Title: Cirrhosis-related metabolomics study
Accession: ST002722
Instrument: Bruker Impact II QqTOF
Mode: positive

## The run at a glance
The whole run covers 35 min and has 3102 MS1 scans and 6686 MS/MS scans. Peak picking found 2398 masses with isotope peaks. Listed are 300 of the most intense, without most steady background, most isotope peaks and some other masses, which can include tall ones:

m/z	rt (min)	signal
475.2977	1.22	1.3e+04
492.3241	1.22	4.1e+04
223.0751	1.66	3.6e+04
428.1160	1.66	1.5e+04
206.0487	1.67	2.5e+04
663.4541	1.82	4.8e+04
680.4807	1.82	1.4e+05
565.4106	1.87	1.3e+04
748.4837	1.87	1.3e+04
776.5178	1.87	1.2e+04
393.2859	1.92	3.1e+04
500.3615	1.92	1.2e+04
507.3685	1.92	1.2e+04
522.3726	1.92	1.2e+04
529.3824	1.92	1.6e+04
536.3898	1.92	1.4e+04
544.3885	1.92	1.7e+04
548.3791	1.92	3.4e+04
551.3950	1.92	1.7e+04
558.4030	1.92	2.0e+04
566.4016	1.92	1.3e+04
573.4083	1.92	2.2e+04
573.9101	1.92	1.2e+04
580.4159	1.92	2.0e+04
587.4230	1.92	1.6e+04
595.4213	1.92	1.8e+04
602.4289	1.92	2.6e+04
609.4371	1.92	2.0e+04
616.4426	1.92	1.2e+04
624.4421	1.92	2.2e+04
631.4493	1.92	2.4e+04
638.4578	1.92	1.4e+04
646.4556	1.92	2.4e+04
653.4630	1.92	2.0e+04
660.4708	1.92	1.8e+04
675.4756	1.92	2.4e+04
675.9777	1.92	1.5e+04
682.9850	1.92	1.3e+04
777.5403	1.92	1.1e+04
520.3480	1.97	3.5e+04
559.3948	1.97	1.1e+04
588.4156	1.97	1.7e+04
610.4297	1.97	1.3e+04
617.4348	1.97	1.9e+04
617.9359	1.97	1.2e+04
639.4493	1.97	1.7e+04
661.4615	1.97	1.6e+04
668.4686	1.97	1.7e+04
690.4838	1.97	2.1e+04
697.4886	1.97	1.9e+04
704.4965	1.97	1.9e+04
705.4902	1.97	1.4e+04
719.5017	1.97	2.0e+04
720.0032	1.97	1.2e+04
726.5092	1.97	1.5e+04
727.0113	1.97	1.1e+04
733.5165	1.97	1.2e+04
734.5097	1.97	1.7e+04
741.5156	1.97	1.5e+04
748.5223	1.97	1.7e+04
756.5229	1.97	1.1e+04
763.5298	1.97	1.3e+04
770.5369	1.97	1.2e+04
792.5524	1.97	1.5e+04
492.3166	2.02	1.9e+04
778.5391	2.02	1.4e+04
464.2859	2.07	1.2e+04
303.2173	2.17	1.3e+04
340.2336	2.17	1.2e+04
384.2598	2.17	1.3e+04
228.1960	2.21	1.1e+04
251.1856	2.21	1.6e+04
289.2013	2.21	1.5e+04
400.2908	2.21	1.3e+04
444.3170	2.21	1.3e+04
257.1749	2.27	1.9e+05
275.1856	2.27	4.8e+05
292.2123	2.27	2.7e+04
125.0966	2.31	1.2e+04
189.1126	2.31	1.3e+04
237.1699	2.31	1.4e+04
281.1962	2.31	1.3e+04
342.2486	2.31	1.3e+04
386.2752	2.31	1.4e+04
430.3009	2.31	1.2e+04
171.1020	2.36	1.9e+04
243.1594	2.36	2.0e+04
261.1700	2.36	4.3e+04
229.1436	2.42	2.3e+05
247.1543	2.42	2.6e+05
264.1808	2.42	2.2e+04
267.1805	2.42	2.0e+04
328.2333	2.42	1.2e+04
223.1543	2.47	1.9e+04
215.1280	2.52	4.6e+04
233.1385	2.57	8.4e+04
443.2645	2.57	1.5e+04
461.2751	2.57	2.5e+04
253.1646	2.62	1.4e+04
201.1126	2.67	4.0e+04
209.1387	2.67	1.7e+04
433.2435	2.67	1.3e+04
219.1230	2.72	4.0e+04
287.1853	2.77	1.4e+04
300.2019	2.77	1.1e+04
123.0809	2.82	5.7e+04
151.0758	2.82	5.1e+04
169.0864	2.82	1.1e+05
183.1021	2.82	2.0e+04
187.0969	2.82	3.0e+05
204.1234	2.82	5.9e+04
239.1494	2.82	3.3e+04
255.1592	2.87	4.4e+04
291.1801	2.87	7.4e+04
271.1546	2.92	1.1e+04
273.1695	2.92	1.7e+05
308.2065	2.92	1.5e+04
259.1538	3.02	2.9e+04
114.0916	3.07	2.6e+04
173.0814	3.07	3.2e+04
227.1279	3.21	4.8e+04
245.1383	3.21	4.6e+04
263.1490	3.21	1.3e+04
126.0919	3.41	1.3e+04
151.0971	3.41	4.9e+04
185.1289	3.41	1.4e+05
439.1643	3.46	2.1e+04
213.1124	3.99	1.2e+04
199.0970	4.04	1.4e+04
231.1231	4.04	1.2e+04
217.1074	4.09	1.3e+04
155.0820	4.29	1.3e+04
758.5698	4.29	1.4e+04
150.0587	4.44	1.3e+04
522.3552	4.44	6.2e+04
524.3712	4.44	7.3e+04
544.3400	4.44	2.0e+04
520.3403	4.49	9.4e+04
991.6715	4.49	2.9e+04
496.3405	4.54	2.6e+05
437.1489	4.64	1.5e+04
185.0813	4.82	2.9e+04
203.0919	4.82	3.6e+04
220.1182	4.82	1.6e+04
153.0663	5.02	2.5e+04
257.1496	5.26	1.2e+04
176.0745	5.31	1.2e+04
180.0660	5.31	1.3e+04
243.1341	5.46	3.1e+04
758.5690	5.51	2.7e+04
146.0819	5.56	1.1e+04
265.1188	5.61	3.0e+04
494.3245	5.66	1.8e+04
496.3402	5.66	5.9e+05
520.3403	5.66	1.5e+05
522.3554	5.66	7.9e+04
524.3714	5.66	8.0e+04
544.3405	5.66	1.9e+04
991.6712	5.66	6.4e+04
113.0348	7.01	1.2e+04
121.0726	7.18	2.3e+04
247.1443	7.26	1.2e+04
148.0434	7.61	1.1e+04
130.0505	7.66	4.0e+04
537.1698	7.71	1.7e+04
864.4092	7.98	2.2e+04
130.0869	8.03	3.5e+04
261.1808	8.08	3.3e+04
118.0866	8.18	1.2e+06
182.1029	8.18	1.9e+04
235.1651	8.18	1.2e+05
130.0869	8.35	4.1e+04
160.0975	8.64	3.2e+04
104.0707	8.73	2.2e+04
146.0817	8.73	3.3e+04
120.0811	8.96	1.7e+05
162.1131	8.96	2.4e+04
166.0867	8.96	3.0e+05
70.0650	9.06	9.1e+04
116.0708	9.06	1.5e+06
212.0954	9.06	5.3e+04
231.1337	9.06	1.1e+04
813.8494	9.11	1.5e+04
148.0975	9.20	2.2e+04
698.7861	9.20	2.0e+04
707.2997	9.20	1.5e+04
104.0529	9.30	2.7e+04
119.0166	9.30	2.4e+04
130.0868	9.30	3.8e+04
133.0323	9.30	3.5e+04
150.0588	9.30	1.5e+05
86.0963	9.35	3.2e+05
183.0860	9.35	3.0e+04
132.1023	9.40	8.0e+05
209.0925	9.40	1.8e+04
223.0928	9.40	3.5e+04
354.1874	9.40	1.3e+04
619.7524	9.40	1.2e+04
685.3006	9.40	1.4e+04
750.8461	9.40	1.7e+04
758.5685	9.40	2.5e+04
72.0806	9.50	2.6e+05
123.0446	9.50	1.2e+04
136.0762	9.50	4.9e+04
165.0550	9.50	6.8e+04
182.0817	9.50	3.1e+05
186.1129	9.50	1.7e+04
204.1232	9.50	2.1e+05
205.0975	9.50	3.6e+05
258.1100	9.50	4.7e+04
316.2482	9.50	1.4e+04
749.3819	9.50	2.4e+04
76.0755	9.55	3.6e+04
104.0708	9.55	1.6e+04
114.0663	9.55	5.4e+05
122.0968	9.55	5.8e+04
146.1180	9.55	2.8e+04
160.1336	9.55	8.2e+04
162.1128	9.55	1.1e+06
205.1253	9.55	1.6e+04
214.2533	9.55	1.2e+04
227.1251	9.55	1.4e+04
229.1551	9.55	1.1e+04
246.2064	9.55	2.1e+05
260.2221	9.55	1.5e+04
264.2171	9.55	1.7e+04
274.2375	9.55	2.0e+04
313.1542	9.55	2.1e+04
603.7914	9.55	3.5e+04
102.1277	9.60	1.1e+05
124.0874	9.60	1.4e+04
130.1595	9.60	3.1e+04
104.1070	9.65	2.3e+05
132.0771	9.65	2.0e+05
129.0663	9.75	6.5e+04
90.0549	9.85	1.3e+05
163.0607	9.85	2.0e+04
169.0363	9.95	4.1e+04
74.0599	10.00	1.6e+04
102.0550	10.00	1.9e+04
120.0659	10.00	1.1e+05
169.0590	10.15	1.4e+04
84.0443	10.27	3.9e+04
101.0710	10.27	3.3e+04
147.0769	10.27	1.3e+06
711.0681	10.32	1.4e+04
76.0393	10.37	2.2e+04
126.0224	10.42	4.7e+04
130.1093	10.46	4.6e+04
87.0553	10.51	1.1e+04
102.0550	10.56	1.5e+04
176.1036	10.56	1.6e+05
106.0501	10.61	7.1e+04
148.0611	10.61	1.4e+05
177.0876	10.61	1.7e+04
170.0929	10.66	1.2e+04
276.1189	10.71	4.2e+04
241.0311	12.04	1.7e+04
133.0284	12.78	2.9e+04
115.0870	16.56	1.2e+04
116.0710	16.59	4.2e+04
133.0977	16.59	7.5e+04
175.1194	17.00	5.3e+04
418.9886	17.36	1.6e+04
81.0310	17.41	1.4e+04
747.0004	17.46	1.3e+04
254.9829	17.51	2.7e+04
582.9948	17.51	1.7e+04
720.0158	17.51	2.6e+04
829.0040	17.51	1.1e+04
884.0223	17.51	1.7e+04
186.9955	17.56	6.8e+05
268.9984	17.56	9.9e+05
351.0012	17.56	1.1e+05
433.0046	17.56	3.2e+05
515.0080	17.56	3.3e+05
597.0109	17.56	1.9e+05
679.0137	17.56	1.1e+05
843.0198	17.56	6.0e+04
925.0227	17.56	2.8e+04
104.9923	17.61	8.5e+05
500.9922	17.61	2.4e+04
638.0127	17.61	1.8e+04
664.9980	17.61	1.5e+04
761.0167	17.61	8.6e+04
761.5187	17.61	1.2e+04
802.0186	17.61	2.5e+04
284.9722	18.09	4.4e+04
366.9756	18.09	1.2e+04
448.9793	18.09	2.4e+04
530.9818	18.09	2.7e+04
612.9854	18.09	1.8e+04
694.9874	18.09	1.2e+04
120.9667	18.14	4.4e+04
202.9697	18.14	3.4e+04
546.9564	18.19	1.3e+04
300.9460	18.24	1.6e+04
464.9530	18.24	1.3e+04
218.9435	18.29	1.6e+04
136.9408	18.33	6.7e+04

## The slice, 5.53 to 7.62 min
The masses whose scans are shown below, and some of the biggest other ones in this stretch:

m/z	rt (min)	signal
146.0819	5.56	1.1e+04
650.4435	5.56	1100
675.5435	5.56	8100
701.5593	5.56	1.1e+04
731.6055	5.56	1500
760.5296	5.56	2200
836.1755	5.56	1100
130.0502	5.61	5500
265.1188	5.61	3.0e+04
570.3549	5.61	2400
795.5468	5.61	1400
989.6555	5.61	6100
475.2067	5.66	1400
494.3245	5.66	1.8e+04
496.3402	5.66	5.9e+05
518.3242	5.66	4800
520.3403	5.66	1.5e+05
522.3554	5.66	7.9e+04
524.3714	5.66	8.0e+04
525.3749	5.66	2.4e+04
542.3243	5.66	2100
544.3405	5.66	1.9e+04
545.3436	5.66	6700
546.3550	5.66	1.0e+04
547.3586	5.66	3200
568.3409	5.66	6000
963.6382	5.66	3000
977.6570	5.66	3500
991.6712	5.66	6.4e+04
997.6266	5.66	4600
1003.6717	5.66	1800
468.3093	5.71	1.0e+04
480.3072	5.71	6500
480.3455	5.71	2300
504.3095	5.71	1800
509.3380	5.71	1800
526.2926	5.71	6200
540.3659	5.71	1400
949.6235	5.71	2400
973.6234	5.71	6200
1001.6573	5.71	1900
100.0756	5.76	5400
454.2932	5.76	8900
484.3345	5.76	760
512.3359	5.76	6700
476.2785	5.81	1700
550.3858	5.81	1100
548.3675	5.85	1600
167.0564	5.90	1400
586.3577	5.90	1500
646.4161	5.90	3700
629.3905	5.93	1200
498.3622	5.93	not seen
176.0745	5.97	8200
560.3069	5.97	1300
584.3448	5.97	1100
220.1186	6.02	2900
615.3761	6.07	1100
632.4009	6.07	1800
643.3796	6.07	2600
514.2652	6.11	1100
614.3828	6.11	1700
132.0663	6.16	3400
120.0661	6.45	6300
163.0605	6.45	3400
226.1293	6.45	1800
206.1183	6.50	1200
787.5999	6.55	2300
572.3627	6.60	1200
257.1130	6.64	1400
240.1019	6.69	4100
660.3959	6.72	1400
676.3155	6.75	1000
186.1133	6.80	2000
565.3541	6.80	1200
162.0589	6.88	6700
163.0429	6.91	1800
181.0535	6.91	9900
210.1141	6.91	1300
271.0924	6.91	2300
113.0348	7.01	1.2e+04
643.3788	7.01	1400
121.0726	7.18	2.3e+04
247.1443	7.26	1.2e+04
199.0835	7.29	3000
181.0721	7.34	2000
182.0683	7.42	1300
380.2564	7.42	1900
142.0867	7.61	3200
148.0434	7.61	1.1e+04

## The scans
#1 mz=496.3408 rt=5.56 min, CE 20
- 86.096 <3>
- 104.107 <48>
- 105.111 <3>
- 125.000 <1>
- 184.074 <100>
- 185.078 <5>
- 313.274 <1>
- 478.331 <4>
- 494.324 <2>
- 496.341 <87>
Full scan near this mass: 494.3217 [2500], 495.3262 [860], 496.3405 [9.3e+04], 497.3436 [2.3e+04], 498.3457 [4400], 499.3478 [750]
Fragments are those of a lysophosphatidylcholine. Mass fits LPC 16:0, C24H50NO7P, as [M+H]+.
Assigned peaks:
- 104.107 = C5H14NO+
- 184.074 = C5H15NO4P+
- 478.331 = C24H49NO6P+
- 496.341 = C24H51NO7P+ precursor

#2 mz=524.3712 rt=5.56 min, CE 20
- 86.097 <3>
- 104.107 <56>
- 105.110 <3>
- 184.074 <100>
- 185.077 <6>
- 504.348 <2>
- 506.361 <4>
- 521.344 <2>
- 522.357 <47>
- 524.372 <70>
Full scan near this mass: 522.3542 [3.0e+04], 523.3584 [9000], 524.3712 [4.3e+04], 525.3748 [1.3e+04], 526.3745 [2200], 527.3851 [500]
Level 3: LPC 18:0 | C26H54NO7P | [M+H]+.
Assigned peaks:
- 104.107 = C5H14NO+
- 184.074 = C5H15NO4P+
- 524.372 = C26H55NO7P+ precursor

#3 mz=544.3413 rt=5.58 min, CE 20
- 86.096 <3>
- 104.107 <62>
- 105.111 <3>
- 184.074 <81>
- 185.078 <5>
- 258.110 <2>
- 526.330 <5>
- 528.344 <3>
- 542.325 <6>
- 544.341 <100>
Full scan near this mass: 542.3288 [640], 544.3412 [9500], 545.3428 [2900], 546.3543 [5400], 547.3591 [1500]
Likely the lipid LPC 20:4 (C28H50NO7P, [M+H]+).
Assigned peaks:
- 86.096 = C5H12N+
- 104.107 = C5H14NO+
- 184.074 = C5H15NO4P+
- 526.330 = C28H49NO6P+
- 544.341 = C28H51NO7P+ precursor

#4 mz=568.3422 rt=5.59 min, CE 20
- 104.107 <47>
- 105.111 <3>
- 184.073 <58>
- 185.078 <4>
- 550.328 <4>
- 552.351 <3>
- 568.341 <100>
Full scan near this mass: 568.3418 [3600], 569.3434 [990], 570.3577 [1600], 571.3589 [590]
lysophosphatidylcholine; LPC 22:6; C30H50NO7P; [M+H]+.
Assigned peaks:
- 104.107 = C5H14NO+
- 184.073 = C5H15NO4P+
- 550.328 = C30H49NO6P+
- 568.341 = C30H51NO7P+ precursor

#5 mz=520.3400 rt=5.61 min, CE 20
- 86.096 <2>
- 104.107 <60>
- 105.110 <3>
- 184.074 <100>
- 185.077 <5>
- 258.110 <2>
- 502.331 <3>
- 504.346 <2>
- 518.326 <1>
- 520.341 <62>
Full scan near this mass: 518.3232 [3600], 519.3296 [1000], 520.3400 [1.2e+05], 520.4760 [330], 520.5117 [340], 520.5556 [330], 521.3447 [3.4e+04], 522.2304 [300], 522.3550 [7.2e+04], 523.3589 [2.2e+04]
Fragments are those of a lysophosphatidylcholine. Mass fits LPC 18:2, C26H50NO7P, as [M+H]+.
Assigned peaks:
- 104.107 = C5H14NO+
- 184.074 = C5H15NO4P+
- 520.341 = C26H51NO7P+ precursor

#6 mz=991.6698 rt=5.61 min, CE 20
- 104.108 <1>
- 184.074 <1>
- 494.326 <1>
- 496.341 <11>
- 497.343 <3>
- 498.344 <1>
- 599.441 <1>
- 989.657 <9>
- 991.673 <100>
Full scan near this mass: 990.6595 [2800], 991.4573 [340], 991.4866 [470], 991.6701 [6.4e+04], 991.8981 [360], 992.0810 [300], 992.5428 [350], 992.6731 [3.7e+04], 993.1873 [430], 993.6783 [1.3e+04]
Comes out with scan 1, and the two masses fit one molecule, C24H50NO7P, as [M+H]+ there and [2M+H]+ here. Likely the lipid LPC 16:0 (C24H50NO7P, [2M+H]+). Another ion of the same compound would help confirm this.
Assigned peaks:
- 104.108 = C5H14NO+
- 184.074 = C5H15NO4P+
- 991.673 = C48H101N2O14P2+ precursor

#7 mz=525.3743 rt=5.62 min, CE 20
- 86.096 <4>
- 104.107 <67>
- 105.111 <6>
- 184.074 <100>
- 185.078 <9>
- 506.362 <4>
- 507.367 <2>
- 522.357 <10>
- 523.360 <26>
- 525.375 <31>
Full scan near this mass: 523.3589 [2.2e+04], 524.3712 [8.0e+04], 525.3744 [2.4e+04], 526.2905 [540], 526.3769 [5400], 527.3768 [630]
The ion is C26H55NO7P+. What was isolated is the M+1 isotope of that ion.

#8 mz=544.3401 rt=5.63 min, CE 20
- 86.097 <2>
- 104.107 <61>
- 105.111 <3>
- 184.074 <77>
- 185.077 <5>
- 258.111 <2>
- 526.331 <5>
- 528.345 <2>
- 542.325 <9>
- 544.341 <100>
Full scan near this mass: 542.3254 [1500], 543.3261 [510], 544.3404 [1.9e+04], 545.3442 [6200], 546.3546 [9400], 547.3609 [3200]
Likely the lipid LPC 20:4 (C28H50NO7P, [M+H]+).
Assigned peaks:
- 104.107 = C5H14NO+
- 184.074 = C5H15NO4P+
- 526.331 = C28H49NO6P+
- 544.341 = C28H51NO7P+ precursor

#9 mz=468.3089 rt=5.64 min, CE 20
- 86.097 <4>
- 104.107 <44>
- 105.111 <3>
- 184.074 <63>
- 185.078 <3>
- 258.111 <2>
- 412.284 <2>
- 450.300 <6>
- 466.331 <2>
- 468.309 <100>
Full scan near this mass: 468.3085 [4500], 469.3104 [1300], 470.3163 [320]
lysophosphatidylcholine; LPC 14:0; C22H46NO7P; [M+H]+. Branching and the place of the chain on the backbone are not determined.
Assigned peaks:
- 86.097 = C5H12N+
- 104.107 = C5H14NO+
- 184.074 = C5H15NO4P+
- 450.300 = C22H45NO6P+
- 468.309 = C22H47NO7P+ precursor

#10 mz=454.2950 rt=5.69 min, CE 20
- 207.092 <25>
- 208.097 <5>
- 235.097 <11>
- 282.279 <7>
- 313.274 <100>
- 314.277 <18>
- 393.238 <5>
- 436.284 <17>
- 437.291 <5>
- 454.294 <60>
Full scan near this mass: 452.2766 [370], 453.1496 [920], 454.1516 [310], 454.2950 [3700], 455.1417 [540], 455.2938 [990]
Lipid: LPE 16:0 (C21H44NO7P, [M+H]+).
Assigned peaks:
- 235.097 = C13H15O4+
- 282.279 = C18H36NO+
- 313.274 = C19H37O3+
- 393.238 = C19H38O6P+
- 436.284 = C21H43NO6P+
- 454.294 = C21H45NO7P+ precursor

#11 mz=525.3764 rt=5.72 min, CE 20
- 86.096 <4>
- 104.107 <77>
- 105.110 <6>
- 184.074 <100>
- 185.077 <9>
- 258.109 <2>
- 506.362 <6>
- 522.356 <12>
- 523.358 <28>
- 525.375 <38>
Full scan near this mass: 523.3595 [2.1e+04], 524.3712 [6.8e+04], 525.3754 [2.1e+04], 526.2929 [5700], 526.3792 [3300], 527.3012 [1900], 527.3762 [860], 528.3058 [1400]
The ion is C26H55NO7P+. Class: Glycerophospholipids. What was isolated is the M+1 isotope of that ion.

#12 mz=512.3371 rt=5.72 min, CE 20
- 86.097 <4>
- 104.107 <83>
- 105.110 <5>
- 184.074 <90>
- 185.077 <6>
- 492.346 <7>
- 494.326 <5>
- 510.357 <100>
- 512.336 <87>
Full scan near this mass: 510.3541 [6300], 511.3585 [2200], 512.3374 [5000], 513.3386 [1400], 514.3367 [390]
The ion is C24H51NO8P+.
Assigned peaks:
- 86.097 = C5H12N+
- 104.107 = C5H14NO+
- 184.074 = C5H15NO4P+
- 494.326 = C24H49NO7P+
- 512.336 = C24H51NO8P+ precursor

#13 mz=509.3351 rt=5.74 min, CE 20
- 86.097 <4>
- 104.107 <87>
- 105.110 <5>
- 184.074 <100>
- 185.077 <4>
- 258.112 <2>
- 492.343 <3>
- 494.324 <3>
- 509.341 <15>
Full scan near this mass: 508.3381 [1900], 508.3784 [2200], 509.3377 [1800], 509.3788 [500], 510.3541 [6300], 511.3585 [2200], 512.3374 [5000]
A weak lead: LPC 14:0, C22H46NO7P, [M+CH3CN+H]+. Another ion of the same compound would help confirm this.
Assigned peaks:
- 104.107 = C5H14NO+
- 184.074 = C5H15NO4P+
- 509.341 = C24H50N2O7P+ precursor

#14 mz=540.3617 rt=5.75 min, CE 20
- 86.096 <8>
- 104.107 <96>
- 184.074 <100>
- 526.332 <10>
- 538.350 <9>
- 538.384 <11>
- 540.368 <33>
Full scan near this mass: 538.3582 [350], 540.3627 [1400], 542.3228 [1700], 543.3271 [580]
Likely formula C26H54NO8P ([M+H]+, ion C26H55NO8P+).
Assigned peaks:
- 86.096 = C5H12N+
- 104.107 = C5H14NO+
- 184.074 = C5H15NO4P+
- 540.368 = C26H55NO8P+ precursor

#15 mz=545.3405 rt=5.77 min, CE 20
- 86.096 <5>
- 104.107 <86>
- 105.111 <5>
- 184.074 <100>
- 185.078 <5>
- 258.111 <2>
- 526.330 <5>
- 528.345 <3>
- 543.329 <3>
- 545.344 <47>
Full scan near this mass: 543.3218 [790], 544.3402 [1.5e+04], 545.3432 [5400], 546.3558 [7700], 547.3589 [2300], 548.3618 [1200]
A weak lead: LPC 20:4, C28H50NO7P, [M+H]+. What was isolated is the M+1 isotope of that ion.

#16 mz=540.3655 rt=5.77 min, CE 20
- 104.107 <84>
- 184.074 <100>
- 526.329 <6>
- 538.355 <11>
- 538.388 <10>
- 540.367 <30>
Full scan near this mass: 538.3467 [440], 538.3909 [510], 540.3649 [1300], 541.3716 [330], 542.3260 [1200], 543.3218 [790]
[M+H]+ of C26H54NO8P; a weak lead is CCCCCCCCCCCCCCCCCC(=O)OCC(COP(=O)([O-])OCC[N+](C)(C)C)OO or something close to it. This scan alone may not settle the call.
Assigned peaks:
- 104.107 = C5H14NO+
- 184.074 = C5H15NO4P+
- 540.367 = C26H55NO8P+ precursor

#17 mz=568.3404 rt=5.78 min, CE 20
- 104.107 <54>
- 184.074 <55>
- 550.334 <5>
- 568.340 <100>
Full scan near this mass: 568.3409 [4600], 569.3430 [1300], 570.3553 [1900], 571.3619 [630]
[M+H]+ of LPC 22:6, C30H50NO7P.
Assigned peaks:
- 104.107 = C5H14NO+
- 550.334 = C30H49NO6P+
- 568.340 = C30H51NO7P+ precursor

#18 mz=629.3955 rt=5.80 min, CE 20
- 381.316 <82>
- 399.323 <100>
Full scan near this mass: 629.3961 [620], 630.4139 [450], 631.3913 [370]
Tentative composition C33H57O11+. Another ion of the same compound would help confirm this.
Assigned peaks:
- 399.323 = C27H43O2+

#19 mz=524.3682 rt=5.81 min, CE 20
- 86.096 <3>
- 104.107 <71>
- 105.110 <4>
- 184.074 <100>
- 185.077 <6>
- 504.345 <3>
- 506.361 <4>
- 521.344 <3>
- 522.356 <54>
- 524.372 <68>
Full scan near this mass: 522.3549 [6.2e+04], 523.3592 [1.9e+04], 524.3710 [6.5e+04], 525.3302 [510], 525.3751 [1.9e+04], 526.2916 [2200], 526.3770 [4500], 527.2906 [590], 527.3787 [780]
The ion is C26H55NO7P+.
Assigned peaks:
- 104.107 = C5H14NO+
- 184.074 = C5H15NO4P+
- 524.372 = C26H55NO7P+ precursor

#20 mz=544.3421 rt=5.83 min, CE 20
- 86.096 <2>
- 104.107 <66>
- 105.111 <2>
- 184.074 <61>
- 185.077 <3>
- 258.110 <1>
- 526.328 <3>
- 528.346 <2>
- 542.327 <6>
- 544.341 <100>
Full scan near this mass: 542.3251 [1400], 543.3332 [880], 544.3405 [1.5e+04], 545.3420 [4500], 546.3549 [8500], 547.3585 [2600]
Likely the lipid LPC 20:4 (C28H50NO7P, [M+H]+).
Assigned peaks:
- 104.107 = C5H14NO+
- 184.074 = C5H15NO4P+
- 526.328 = C28H49NO6P+
- 544.341 = C28H51NO7P+ precursor

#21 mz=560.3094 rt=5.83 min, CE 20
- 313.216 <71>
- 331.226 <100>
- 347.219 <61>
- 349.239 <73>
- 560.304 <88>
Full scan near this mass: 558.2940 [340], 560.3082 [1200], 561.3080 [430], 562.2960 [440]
Likely formula C27H42O11 ([M+NH4]+, ion C27H46NO11+). This scan alone may not settle the call.
Assigned peaks:
- 331.226 = C21H31O3+
- 347.219 = C21H31O4+
- 349.239 = C21H33O4+
- 560.304 = C27H46NO11+ precursor

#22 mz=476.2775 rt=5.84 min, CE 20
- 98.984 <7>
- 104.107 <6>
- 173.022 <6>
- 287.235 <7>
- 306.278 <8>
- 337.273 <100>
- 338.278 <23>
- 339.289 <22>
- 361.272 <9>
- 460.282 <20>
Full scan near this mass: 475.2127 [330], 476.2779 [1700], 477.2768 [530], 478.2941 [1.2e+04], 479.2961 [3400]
Appears at about the same time as scan 10, and together they fit one molecule, C21H44NO7P, as [M+H]+ there and [M+Na]+ here. A weak lead: LPE 16:0, C21H44NO7P, [M+Na]+. Another ion of the same compound would help confirm this.
Assigned peaks:
- 104.107 = C5H14NO+
- 337.273 = C19H38NaO3+
- 339.289 = C19H40NaO3+

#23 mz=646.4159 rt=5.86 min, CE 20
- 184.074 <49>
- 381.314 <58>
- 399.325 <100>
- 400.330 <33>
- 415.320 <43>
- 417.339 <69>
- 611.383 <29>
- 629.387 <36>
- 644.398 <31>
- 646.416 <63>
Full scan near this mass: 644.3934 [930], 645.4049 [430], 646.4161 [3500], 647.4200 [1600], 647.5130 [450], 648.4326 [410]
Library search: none. No confident formula. Precursor loses NH3 to 629.387, H2O + NH3 to 611.383.

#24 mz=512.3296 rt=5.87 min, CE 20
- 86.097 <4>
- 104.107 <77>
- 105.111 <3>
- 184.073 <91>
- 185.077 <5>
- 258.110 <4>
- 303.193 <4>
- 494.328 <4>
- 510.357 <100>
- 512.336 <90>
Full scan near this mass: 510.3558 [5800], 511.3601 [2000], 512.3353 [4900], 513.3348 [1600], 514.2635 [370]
The ion is C24H51NO8P+.
Assigned peaks:
- 104.107 = C5H14NO+
- 184.073 = C5H15NO4P+
- 494.328 = C24H49NO7P+
- 512.336 = C24H51NO8P+ precursor

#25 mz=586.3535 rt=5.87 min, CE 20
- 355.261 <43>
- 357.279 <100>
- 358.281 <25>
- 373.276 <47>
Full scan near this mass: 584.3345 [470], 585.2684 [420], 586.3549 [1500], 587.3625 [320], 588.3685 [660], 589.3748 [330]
Likely formula C30H48O10 ([M+NH4]+, ion C30H52NO10+).
Structure candidates for C30H48O10 [M+NH4]+, most likely first:
- CC(CCC(=O)O)C1CCC2C3C(O)CC4CC(OC5OC(C(=O)O)C(O)C(O)C5O)CCC4(C)C3CCC12C: 18%
- hyodeoxycholate 6-O-(beta-glucuronate), CC(CCC(=O)O)C1CCC2C3CC(OC4OC(C(=O)O)C(O)C(O)C4O)C4CC(O)CCC4(C)C3CCC12C: 14%
- chenodeoxycholoyl-24-O-(beta-glucuronate), CC(CCC(=O)OC1OC(C(=O)O)C(O)C(O)C1O)C1CCC2C3C(O)CC4CC(O)CCC4(C)C3CCC12C: 11%
- deoxycholic acid 3-glucuronide, CC(CCC(=O)O)C1CCC2C3CCC4CC(OC5OC(C(=O)O)C(O)C(O)C5O)CCC4(C)C3CC(O)C12C: 9%
- something else: 48%
Assigned peaks:
- 357.279 = C24H37O2+
- 373.276 = C24H37O3+

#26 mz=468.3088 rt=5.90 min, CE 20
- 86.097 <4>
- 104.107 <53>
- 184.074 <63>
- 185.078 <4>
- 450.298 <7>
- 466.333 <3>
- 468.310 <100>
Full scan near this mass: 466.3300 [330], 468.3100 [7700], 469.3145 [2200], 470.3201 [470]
lysophosphatidylcholine; LPC 14:0; C22H46NO7P; [M+H]+.
Assigned peaks:
- 86.097 = C5H12N+
- 104.107 = C5H14NO+
- 184.074 = C5H15NO4P+
- 450.298 = C22H45NO6P+
- 468.310 = C22H47NO7P+ precursor

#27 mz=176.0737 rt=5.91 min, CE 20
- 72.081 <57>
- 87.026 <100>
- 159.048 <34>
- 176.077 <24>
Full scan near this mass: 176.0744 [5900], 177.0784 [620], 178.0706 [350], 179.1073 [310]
Likely formula C7H13NO2S ([M+H]+, ion C7H14NO2S+).
Assigned peaks:
- 72.081 = C4H10N+
- 87.026 = C4H7S+
- 159.048 = C7H11O2S+

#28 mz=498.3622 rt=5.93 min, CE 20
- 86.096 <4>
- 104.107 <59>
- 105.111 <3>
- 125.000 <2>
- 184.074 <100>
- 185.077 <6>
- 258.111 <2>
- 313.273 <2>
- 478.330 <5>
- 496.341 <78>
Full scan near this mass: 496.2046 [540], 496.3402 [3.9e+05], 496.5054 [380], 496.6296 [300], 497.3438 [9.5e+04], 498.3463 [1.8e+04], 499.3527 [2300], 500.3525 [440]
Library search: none. Candidate ion formulas, none certain: C31H48NO4+, score 0.11. By mass alone: 104.107 C5H14NO+.

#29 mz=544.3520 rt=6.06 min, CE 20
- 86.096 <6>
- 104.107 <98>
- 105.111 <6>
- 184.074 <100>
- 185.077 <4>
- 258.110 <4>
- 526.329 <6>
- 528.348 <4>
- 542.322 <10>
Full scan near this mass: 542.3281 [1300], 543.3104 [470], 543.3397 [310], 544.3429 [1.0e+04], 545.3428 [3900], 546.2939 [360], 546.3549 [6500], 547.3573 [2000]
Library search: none. No confident formula. By mass alone: 104.107 C5H14NO+, 86.096 C5H12N+.

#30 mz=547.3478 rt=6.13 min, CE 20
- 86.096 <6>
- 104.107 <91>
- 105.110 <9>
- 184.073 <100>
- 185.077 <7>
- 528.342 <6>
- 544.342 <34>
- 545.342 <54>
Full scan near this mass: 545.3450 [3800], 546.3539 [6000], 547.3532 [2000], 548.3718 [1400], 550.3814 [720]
Tentative composition C25H53N2NaO7P+. Another ion of the same compound would help confirm this.
Assigned peaks:
- 86.096 = C5H12N+
- 104.107 = C5H14NO+

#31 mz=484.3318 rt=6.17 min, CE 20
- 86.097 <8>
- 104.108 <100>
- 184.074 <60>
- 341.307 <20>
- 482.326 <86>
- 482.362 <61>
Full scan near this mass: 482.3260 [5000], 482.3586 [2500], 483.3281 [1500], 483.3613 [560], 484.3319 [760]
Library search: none. No confident formula. By mass alone: 104.108 C5H14NO+, 86.097 C5H12N+.

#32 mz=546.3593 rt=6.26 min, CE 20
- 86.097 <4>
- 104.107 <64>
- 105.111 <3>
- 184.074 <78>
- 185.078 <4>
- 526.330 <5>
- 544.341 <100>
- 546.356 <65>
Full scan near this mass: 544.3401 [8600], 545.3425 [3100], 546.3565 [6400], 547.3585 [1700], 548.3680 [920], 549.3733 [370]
This mass peaks at the same time as that of scan 2, and together they fit one molecule, C26H54NO7P, as [M+H]+ there and [M+Na]+ here. Without that clue: Lipid: LPC 20:3 (C28H52NO7P, [M+H]+).
Assigned peaks:
- 86.097 = C5H12N+
- 104.107 = C5H14NO+
- 184.074 = C5H15NO4P+
- 546.356 = C28H53NO7P+ precursor

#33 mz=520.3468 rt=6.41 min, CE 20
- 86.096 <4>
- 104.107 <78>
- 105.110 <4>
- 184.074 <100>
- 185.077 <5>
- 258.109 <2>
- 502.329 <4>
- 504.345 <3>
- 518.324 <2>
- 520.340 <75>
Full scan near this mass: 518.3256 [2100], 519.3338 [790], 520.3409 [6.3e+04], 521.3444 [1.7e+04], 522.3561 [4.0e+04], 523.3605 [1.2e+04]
Likely formula C26H50NO7P ([M+H]+, ion C26H51NO7P+). Class: Glycerophospholipids.
Assigned peaks:
- 104.107 = C5H14NO+
- 184.074 = C5H15NO4P+
- 520.340 = C26H51NO7P+ precursor

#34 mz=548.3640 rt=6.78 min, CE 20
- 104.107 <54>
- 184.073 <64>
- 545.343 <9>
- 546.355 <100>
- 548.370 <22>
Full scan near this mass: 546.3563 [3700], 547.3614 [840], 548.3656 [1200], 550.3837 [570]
Tentative composition C28H53NO7P+. What was isolated is the M+2 isotope of that ion.

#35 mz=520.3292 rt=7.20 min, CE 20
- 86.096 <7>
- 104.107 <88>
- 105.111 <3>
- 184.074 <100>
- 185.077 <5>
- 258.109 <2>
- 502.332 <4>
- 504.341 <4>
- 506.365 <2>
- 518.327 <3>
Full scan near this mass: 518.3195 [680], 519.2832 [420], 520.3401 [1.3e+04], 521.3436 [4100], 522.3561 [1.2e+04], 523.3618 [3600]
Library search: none. No confident formula. By mass alone: 104.107 C5H14NO+, 86.096 C5H12N+.

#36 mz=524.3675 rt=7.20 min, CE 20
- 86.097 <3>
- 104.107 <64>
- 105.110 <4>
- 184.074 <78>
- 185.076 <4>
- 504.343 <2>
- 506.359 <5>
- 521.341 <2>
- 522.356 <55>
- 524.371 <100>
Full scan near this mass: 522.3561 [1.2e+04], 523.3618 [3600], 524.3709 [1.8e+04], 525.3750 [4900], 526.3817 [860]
Tentative: LPC 18:0 (C26H54NO7P, [M+H]+).
Assigned peaks:
- 86.097 = C5H12N+
- 104.107 = C5H14NO+
- 184.074 = C5H15NO4P+
- 506.359 = C26H53NO6P+
- 524.371 = C26H55NO7P+ precursor

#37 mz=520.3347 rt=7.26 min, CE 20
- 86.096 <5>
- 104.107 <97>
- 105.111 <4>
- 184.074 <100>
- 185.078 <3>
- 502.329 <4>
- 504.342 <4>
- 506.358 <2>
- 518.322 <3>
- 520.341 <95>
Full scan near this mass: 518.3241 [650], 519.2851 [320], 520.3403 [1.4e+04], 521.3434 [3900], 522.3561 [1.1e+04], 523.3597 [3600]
LPC 18:2, C26H50NO7P, [M+H]+ (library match).
Assigned peaks:
- 86.096 = C5H12N+
- 104.107 = C5H14NO+
- 184.074 = C5H15NO4P+
- 502.329 = C26H49NO6P+
- 520.341 = C26H51NO7P+ precursor

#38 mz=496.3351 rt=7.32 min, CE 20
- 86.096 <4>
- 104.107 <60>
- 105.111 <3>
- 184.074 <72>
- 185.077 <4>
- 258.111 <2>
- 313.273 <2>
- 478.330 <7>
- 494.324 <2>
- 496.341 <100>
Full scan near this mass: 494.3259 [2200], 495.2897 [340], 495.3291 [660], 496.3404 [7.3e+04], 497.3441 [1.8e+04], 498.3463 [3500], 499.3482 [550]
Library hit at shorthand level: LPC 16:0 | C24H51NO7P | [M]+.
Assigned peaks:
- 86.096 = C5H12N+
- 104.107 = C5H14NO+
- 184.074 = C5H15NO4P+
- 313.273 = C19H37O3+
- 478.330 = C24H49NO6P+
- 496.341 = C24H51NO7P+ precursor

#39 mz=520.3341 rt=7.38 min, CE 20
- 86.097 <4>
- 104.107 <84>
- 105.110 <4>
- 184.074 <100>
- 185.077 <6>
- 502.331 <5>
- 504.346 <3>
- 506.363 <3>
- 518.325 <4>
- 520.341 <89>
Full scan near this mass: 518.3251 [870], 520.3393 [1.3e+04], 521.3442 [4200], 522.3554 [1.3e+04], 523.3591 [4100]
Likely formula C26H50NO7P ([M+H]+, ion C26H51NO7P+).
Assigned peaks:
- 104.107 = C5H14NO+
- 184.074 = C5H15NO4P+
- 502.331 = C26H49NO6P+
- 520.341 = C26H51NO7P+ precursor

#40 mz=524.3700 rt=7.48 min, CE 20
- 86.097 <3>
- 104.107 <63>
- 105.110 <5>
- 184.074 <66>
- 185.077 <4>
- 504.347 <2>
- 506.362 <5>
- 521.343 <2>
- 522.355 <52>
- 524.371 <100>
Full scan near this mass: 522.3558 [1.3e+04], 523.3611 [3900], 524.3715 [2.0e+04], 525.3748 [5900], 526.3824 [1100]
[M+H]+ of LPC 18:0, C26H54NO7P (rule-based lipid annotation).
Assigned peaks:
- 86.097 = C5H12N+
- 104.107 = C5H14NO+
- 184.074 = C5H15NO4P+
- 506.362 = C26H53NO6P+
- 524.371 = C26H55NO7P+ precursor

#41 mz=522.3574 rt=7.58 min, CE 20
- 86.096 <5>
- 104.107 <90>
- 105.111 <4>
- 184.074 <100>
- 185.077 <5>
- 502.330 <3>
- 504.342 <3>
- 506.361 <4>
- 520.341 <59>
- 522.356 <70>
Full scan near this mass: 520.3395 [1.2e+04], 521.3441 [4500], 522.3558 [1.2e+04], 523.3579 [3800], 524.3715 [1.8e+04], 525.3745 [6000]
lysophosphatidylcholine; LPC 18:1; C26H52NO7P; [M+H]+. The chain is known only by its carbons and double bonds.
Assigned peaks:
- 86.096 = C5H12N+
- 104.107 = C5H14NO+
- 184.074 = C5H15NO4P+
- 522.356 = C26H53NO7P+ precursor

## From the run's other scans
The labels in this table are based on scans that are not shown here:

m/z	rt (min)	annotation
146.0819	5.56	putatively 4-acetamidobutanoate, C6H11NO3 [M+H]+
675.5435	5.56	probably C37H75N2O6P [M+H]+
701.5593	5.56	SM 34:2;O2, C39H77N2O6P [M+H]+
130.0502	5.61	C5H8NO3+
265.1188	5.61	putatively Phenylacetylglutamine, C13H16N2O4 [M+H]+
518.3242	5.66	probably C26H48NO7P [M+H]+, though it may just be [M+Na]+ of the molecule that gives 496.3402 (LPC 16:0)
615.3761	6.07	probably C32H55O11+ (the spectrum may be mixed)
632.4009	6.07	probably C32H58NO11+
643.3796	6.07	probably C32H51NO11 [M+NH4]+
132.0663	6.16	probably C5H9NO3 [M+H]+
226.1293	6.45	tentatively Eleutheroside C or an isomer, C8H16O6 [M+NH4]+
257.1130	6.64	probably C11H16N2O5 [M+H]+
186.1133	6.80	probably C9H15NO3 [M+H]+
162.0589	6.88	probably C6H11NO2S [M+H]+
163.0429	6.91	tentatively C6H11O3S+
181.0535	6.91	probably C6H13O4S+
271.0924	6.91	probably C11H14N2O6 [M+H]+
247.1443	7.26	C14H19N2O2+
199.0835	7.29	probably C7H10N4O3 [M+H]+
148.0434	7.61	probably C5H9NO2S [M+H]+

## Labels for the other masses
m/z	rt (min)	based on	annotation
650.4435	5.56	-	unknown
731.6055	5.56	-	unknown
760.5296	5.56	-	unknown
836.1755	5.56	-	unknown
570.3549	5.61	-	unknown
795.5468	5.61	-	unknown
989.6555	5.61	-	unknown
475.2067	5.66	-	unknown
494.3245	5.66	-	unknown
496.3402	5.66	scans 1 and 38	LPC 16:0, C24H50NO7P [M+H]+
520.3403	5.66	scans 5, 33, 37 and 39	LPC 18:2, C26H50NO7P [M+H]+
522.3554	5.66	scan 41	LPC 18:1, C26H52NO7P [M+H]+
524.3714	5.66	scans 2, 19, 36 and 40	LPC 18:0, C26H54NO7P [M+H]+
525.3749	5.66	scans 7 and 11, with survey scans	probably an isotope peak of 524.3714
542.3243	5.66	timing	probably [M+Na]+ of the molecule that gives 520.3403 (LPC 18:2)
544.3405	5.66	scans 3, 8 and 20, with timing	likely LPC 20:4, C28H50NO7P [M+H]+, though it may just be [M+Na]+ of the molecule that gives 522.3554 (LPC 18:1)
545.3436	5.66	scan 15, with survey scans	probably an isotope peak of 544.3405
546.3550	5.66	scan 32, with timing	LPC 20:3, C28H52NO7P [M+H]+, though it may just be [M+Na]+ of the molecule that gives 524.3714 (LPC 18:0)
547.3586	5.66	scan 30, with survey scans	probably an isotope peak of 546.3550, and not the ion that its scan alone suggests
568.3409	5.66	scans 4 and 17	LPC 22:6, C30H50NO7P [M+H]+
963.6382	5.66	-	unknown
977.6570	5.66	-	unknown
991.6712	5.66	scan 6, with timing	probably [2M+H]+ of the molecule that gives 496.3402 (LPC 16:0)
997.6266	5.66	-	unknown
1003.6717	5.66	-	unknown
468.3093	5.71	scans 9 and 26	LPC 14:0, C22H46NO7P [M+H]+
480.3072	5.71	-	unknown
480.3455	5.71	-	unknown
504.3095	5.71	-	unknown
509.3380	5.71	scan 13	tentatively LPC 14:0, C22H46NO7P [M+CH3CN+H]+
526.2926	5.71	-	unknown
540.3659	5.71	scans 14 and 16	tentatively CCCCCCCCCCCCCCCCCC(=O)OCC(COP(=O)([O-])OCC[N+](C)(C)C)OO or an isomer, C26H54NO8P [M+H]+
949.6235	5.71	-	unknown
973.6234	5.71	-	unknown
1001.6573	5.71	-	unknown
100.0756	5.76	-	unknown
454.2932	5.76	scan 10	LPE 16:0, C21H44NO7P [M+H]+
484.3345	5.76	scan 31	unknown
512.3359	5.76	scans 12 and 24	C24H51NO8P+
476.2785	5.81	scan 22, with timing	probably [M+Na]+ of the molecule that gives 454.2932 (LPE 16:0)
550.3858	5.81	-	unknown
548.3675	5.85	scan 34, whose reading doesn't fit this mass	unknown
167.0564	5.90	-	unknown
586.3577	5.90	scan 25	probably C30H48O10 [M+NH4]+
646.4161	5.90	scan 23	unknown
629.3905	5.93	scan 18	tentatively C33H57O11+
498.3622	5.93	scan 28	unknown
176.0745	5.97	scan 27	probably C7H13NO2S [M+H]+
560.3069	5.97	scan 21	probably C27H42O11 [M+NH4]+
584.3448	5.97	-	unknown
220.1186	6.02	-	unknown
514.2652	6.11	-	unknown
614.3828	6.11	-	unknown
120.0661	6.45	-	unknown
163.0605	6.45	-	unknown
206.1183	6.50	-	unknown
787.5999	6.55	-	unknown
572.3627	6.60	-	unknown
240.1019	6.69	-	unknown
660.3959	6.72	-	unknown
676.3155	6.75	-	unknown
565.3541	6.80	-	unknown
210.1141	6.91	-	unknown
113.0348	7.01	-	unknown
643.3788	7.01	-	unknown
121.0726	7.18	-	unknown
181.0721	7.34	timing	probably [M+H-H2O]+ of the molecule that gives 199.0835 (C7H10N4O3)
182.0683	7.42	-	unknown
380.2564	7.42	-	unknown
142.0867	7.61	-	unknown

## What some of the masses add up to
- At 5.66 min, 2 masses probably come from one molecule, LPC 16:0 (C24H50NO7P): 496.3402 [M+H]+ and 991.6712 [2M+H]+.
- At 5.66 min, 2 masses probably come from one molecule, LPC 18:2 (C26H50NO7P): 520.3403 [M+H]+ and 542.3243 [M+Na]+.
- At 5.76 min, 2 masses probably come from one molecule, LPE 16:0 (C21H44NO7P): 454.2932 [M+H]+ and 476.2785 [M+Na]+.
- At 7.29 min, 2 masses probably come from one molecule, C7H10N4O3: 199.0835 [M+H]+ and 181.0721 [M+H-H2O]+.